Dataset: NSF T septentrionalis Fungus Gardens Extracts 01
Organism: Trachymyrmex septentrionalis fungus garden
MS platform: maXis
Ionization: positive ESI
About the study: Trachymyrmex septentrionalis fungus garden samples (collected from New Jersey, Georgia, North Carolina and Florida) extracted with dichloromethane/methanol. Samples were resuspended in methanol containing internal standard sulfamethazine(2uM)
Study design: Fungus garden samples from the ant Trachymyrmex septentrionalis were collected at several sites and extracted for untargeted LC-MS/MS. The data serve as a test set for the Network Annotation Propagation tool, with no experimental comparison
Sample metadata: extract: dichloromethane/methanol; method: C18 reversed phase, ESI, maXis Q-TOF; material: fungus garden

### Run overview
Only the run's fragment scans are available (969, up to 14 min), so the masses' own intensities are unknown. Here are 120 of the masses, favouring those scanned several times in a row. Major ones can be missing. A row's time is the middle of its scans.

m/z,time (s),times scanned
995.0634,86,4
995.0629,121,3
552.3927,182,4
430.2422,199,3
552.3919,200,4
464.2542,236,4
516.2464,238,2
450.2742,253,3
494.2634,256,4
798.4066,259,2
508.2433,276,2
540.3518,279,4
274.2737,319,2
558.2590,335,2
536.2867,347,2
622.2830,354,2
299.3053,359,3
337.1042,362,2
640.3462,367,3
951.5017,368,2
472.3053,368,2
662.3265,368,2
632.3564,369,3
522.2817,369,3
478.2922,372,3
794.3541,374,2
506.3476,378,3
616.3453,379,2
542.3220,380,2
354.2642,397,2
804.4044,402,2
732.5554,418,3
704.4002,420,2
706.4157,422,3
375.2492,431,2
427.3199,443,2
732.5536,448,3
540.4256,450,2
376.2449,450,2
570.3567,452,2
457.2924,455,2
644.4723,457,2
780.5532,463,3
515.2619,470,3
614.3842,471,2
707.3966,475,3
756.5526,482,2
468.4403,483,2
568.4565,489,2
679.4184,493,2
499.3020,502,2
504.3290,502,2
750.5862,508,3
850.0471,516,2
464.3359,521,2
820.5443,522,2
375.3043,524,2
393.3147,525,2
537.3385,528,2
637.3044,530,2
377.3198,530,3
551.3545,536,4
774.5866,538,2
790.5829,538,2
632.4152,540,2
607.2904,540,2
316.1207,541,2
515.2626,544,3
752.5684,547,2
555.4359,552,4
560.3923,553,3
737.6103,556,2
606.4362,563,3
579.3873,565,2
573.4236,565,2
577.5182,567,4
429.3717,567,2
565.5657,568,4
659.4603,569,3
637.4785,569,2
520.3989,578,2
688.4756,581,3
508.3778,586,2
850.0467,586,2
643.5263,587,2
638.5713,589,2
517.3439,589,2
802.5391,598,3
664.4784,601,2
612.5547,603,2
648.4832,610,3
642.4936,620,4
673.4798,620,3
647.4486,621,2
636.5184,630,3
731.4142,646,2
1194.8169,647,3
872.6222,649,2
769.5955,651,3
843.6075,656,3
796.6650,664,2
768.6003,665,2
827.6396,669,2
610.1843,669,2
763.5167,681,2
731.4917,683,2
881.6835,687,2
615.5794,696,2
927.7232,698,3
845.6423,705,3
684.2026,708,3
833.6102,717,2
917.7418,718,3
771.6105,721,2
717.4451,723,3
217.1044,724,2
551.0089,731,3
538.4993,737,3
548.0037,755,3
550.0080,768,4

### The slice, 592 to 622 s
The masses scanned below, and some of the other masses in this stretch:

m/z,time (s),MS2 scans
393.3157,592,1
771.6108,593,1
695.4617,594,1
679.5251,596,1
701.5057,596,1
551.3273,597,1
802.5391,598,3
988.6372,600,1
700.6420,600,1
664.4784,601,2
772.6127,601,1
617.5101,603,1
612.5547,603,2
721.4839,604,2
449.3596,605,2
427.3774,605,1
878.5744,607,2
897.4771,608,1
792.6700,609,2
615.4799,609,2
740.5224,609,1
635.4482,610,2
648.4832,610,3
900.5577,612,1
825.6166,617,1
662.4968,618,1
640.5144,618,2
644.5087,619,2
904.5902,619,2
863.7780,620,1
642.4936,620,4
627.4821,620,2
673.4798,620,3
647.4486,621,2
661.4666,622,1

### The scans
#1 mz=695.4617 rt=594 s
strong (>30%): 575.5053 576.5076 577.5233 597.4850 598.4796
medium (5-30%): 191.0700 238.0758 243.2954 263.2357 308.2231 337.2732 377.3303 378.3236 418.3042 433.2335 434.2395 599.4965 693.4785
Tentative composition C37H69NaO8P+. Confidence 0.81.
Fragment ions: 191.0700 C11H11O3+; 263.2357 C18H31O+; 337.2732 C21H37O3+; 597.4850 C37H66NaO4+ (loss of H3PO4)

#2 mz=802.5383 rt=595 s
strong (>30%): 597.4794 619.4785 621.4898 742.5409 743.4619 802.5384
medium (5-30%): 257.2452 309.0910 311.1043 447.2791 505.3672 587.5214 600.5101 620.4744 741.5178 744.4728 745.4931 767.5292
Tentative composition C44H78NNaO8P+. A better scan would help confirm this. Confidence 0.68.
Fragment ions: 620.4744 C35H68NNaO4P+; 621.4898 C41H65O4+; 741.5178 C43H75NaO6P+ (loss of CH3NO2); 742.5409 C41H77NO8P+ (loss of C3HNa); 743.4619 C41H69NaO8P+ (loss of C3H9N); 744.4728 C41H70NaO8P+•; 802.5384 precursor

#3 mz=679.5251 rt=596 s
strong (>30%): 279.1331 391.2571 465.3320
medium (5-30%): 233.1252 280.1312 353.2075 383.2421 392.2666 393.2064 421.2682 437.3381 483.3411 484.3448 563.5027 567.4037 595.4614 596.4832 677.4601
Tentative formulas, best first: C39H71N2O7+, score 0.14.

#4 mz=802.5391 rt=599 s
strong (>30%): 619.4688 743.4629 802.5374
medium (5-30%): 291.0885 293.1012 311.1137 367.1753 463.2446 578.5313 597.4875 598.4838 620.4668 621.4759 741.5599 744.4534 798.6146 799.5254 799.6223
A weak lead: PC 36:5, C44H78NO8P, [M+Na]+. A better scan would help confirm this. Confidence 0.69.
Fragment ions: 291.0885 C18H13NO3+•; 578.5313 C40H68NO+; 598.4838 C38H64NO4+; 743.4629 C41H69NaO8P+ (loss of C3H9N); 744.4534 C40H68NNaO8P+ (loss of C4H10); 802.5374 precursor

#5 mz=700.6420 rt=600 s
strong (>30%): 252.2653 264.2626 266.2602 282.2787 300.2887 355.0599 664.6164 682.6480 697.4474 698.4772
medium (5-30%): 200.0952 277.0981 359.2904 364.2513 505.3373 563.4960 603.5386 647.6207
Ion formula C42H86NO6+; adduct and structure open. A better scan would help confirm this.

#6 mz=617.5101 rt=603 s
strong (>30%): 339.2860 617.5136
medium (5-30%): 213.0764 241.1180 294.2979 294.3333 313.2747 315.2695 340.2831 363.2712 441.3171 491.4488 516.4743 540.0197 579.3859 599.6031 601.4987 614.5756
Ion formula C37H70NaO5+; adduct and structure open. This ion alone may not settle the call.

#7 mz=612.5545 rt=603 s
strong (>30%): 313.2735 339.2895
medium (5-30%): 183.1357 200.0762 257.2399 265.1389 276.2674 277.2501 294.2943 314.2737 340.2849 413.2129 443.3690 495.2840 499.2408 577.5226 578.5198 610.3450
Lipid: DG 16:0_18:1 (C37H70O5, [M+NH4]+).
Fragment ions: 276.2674 C19H34N+; 313.2735 C19H37O3+; 339.2895 C21H39O3+; 340.2849 C20H38NO3+

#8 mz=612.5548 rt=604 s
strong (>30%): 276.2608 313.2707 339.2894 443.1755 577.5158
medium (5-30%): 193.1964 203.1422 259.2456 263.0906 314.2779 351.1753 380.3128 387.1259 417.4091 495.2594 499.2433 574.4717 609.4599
Ion formula C37H74NO5+; adduct and structure open.

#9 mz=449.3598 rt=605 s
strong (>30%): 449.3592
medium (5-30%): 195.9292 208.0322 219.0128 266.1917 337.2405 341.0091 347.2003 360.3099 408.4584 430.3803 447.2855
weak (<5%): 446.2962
Tentative composition C26H50NaO4+. This ion alone may not settle the call.

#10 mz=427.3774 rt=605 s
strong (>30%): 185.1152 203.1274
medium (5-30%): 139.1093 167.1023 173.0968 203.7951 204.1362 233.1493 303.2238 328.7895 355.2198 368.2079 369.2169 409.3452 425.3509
Likely formula C26H50O4 ([M+H]+, ion C26H51O4+).

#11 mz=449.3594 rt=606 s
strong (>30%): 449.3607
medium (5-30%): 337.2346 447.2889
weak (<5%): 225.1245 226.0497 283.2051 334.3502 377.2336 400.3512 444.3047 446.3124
Appears at about the same time as scan 10, and together they fit one molecule, C26H50O4, as [M+H]+ there and [M+Na]+ here. So this ion is probably C26H50NaO4+.

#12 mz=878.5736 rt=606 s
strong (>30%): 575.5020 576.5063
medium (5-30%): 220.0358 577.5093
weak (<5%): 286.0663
Likely formula C45H84NO13P ([M+H]+, ion C45H85NO13P+). Confidence 0.99. Class: Glycerophospholipids.
Fragment ions: 220.0358 C7H11NO5P+; 575.5020 C37H67O4+
Possible structures for C45H84NO13P [M+H]+ (probability): CCCCCC=CCC=CCCCCCCCC(=O)OC(COC(=O)CCCCCCCCCCCCCCC)COP(=O)(O)OCCNCC1(O)OCC(O)C(O)C1O, p=59%; not listed, p=41%

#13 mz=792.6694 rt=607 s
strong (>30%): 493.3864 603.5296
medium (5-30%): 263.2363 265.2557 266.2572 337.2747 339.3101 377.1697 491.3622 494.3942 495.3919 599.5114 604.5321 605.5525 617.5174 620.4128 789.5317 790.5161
Tentative composition C48H90NO7+.
Fragment ions: 263.2363 C18H31O+; 337.2747 C21H37O3+; 493.3864 C30H53O5+; 494.3942 C30H54O5+•; 605.5525 C39H73O4+

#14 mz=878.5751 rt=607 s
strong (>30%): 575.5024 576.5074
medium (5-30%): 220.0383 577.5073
Likely formula C45H84NO13P ([M+H]+, ion C45H85NO13P+). Confidence 1.00. Class: Glycerophospholipids.
Fragment ions: 575.5024 C37H67O4+; 577.5073 C36H67NO4+•
Possible structures for C45H84NO13P [M+H]+ (probability): CCCCCC=CCC=CCCCCCCCC(=O)OC(COC(=O)CCCCCCCCCCCCCCC)COP(=O)(O)OCCNCC1(O)OCC(O)C(O)C1O, p=59%; not listed, p=41%

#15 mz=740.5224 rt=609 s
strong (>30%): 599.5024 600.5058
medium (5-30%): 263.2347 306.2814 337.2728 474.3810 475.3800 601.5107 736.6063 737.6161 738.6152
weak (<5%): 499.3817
Level 3: PE 36:4 | C41H74NO8P | [M+H]+.
Fragment ions: 337.2728 C21H37O3+; 475.3800 C30H51O4+; 599.5024 C39H67O4+

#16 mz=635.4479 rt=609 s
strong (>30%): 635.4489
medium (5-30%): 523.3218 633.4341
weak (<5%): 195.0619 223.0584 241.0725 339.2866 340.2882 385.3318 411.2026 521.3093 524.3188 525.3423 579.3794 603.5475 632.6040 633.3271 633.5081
Tentative composition C35H64NaO8+. This ion alone may not settle the call. Confidence 0.78.
Fragment ions: 195.0619 C8H12NaO4+; 223.0584 C9H12NaO5+; 339.2866 C19H40NaO3+; 385.3318 C23H45O4+; 521.3093 C27H46NaO8+; 523.3218 C27H48NaO8+; 635.4489 precursor

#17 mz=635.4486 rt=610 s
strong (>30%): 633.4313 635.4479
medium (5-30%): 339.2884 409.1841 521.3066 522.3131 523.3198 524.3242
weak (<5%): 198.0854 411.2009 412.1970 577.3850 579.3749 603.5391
Tentative composition C35H64NaO8+. This ion alone may not settle the call.

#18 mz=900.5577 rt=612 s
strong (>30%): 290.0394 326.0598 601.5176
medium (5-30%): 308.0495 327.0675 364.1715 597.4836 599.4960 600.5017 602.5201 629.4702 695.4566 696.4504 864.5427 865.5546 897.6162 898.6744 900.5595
Ion formula C45H84NNaO13P+; adduct and structure open.

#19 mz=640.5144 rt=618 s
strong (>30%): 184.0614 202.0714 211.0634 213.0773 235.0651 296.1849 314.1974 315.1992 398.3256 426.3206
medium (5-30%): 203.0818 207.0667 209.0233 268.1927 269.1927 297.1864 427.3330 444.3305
Likely formula C37H69NO7 ([M+H]+, ion C37H70NO7+). Confidence 0.88.
Fragment ions: 202.0714 C8H12NO5+; 213.0773 C13H11NO2+•; 296.1849 C16H26NO4+; 314.1974 C16H28NO5+; 398.3256 C23H44NO4+; 426.3206 C24H44NO5+; 444.3305 C24H46NO6+

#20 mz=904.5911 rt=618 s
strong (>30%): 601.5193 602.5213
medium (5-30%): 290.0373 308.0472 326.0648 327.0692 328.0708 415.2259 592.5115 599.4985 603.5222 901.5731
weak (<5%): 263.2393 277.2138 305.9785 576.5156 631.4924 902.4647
Likely the lipid PI 38:4 (C47H83O13P, [M+NH4]+). Confidence 0.74.
Fragment ions: 308.0472 C17H11NO3P+; 592.5115 C33H70NO7+; 601.5193 C39H69O4+; 631.4924 C39H67O6+

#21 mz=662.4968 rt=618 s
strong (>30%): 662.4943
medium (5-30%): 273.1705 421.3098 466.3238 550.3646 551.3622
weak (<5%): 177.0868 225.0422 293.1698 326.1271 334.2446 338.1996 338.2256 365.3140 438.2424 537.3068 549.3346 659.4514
Appears at about the same time as scan 19, and together they fit one molecule, C37H69NO7, as [M+H]+ there and [M+Na]+ here. So this ion is probably C37H69NNaO7+.

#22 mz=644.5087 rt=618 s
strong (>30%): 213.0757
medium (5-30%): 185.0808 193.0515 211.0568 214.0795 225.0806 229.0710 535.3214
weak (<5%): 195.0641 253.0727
Tentative composition C36H70NO8+. A better scan would help confirm this. Confidence 0.69.
Fragment ions: 185.0808 C9H13O4+; 195.0641 C10H11O4+; 213.0757 C10H13O5+; 229.0710 C10H13O6+

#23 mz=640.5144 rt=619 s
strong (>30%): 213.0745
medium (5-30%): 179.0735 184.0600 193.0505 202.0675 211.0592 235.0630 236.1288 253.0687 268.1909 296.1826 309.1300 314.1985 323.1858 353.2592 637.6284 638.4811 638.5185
Tentative composition C37H70NO7+. Confidence 0.85.
Fragment ions: 179.0735 C13H9N+•; 184.0600 C8H10NO4+; 211.0592 C10H11O5+; 213.0745 C10H13O5+; 236.1288 C13H18NO3+; 268.1909 C15H26NO3+; 323.1858 C18H27O5+
Possible structures for C37H66O7 [M+NH4]+ (probability): Bullatacin, CCCCCCCCCCC(O)C1CCC(C2CCC(C(O)CCCCCCCCCCC(O)CC3=CC(C)OC3=O)O2)O1, p=8%; Squamocin, CCCCCCC(O)CCCC(O)C1CCC(C2CCC(C(O)CCCCCCCCCCCCC3=CC(C)OC3=O)O2)O1, p=4%; not listed, p=88%

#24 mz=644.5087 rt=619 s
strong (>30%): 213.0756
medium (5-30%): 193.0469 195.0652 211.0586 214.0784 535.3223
Tentative composition C36H70NO8+. A better scan would help confirm this. Confidence 0.69.
Fragment ions: 195.0652 C10H11O4+; 213.0756 C10H13O5+

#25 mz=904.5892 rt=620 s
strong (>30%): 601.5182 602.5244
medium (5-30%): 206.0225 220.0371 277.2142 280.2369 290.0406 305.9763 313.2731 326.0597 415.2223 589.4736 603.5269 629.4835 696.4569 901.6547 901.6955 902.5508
Tentative composition C47H87NO13P+. Confidence 0.73.
Fragment ions: 220.0371 C7H11NO5P+; 313.2731 C19H37O3+; 415.2223 C21H36O6P+; 589.4736 C37H66O3P+; 601.5182 C39H69O4+

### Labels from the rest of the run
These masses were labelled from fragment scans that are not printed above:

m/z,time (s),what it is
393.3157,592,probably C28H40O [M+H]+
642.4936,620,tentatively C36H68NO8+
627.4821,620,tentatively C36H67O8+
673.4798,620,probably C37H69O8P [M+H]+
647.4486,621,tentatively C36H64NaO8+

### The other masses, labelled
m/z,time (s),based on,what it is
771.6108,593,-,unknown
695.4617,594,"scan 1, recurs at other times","tentatively C37H69NaO8P+ (perhaps background, or a peak's tail)"
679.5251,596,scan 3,unknown
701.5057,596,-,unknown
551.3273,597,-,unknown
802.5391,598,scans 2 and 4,"tentatively PC 36:5, C44H78NO8P [M+Na]+"
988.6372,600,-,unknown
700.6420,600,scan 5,probably C42H86NO6+
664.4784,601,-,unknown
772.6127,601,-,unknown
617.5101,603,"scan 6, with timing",probably [M+Na]+ of the molecule that gives 612.5547 (DG 16:0_18:1)
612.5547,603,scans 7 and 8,"DG 16:0_18:1, C37H70O5 [M+NH4]+"
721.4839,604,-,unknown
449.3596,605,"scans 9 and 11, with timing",probably [M+Na]+ of the molecule that gives 427.3774 (C26H50O4)
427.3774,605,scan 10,probably C26H50O4 [M+H]+
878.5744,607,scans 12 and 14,probably C45H84NO13P [M+H]+
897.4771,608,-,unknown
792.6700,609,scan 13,tentatively C48H90NO7+
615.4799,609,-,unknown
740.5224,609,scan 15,"PE 36:4, C41H74NO8P [M+H]+"
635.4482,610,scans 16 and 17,tentatively C35H64NaO8+
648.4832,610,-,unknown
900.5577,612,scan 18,probably C45H84NNaO13P+
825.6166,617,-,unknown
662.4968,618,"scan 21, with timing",probably [M+Na]+ of the molecule that gives 640.5144 (C37H69NO7)
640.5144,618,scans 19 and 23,probably C37H69NO7 [M+H]+
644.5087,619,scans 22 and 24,tentatively C36H70NO8+
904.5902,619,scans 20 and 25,"likely PI 38:4, C47H83O13P [M+NH4]+"
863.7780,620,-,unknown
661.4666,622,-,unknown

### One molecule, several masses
- At 603 s, 2 masses probably come from one molecule, DG 16:0_18:1 (C37H70O5): 612.5547 [M+NH4]+ and 617.5101 [M+Na]+.
- At 605 s, 2 masses probably come from one molecule, C26H50O4: 427.3774 [M+H]+ and 449.3596 [M+Na]+.
- At 618 s, 2 masses probably come from one molecule, C37H69NO7: 640.5144 [M+H]+ and 662.4968 [M+Na]+.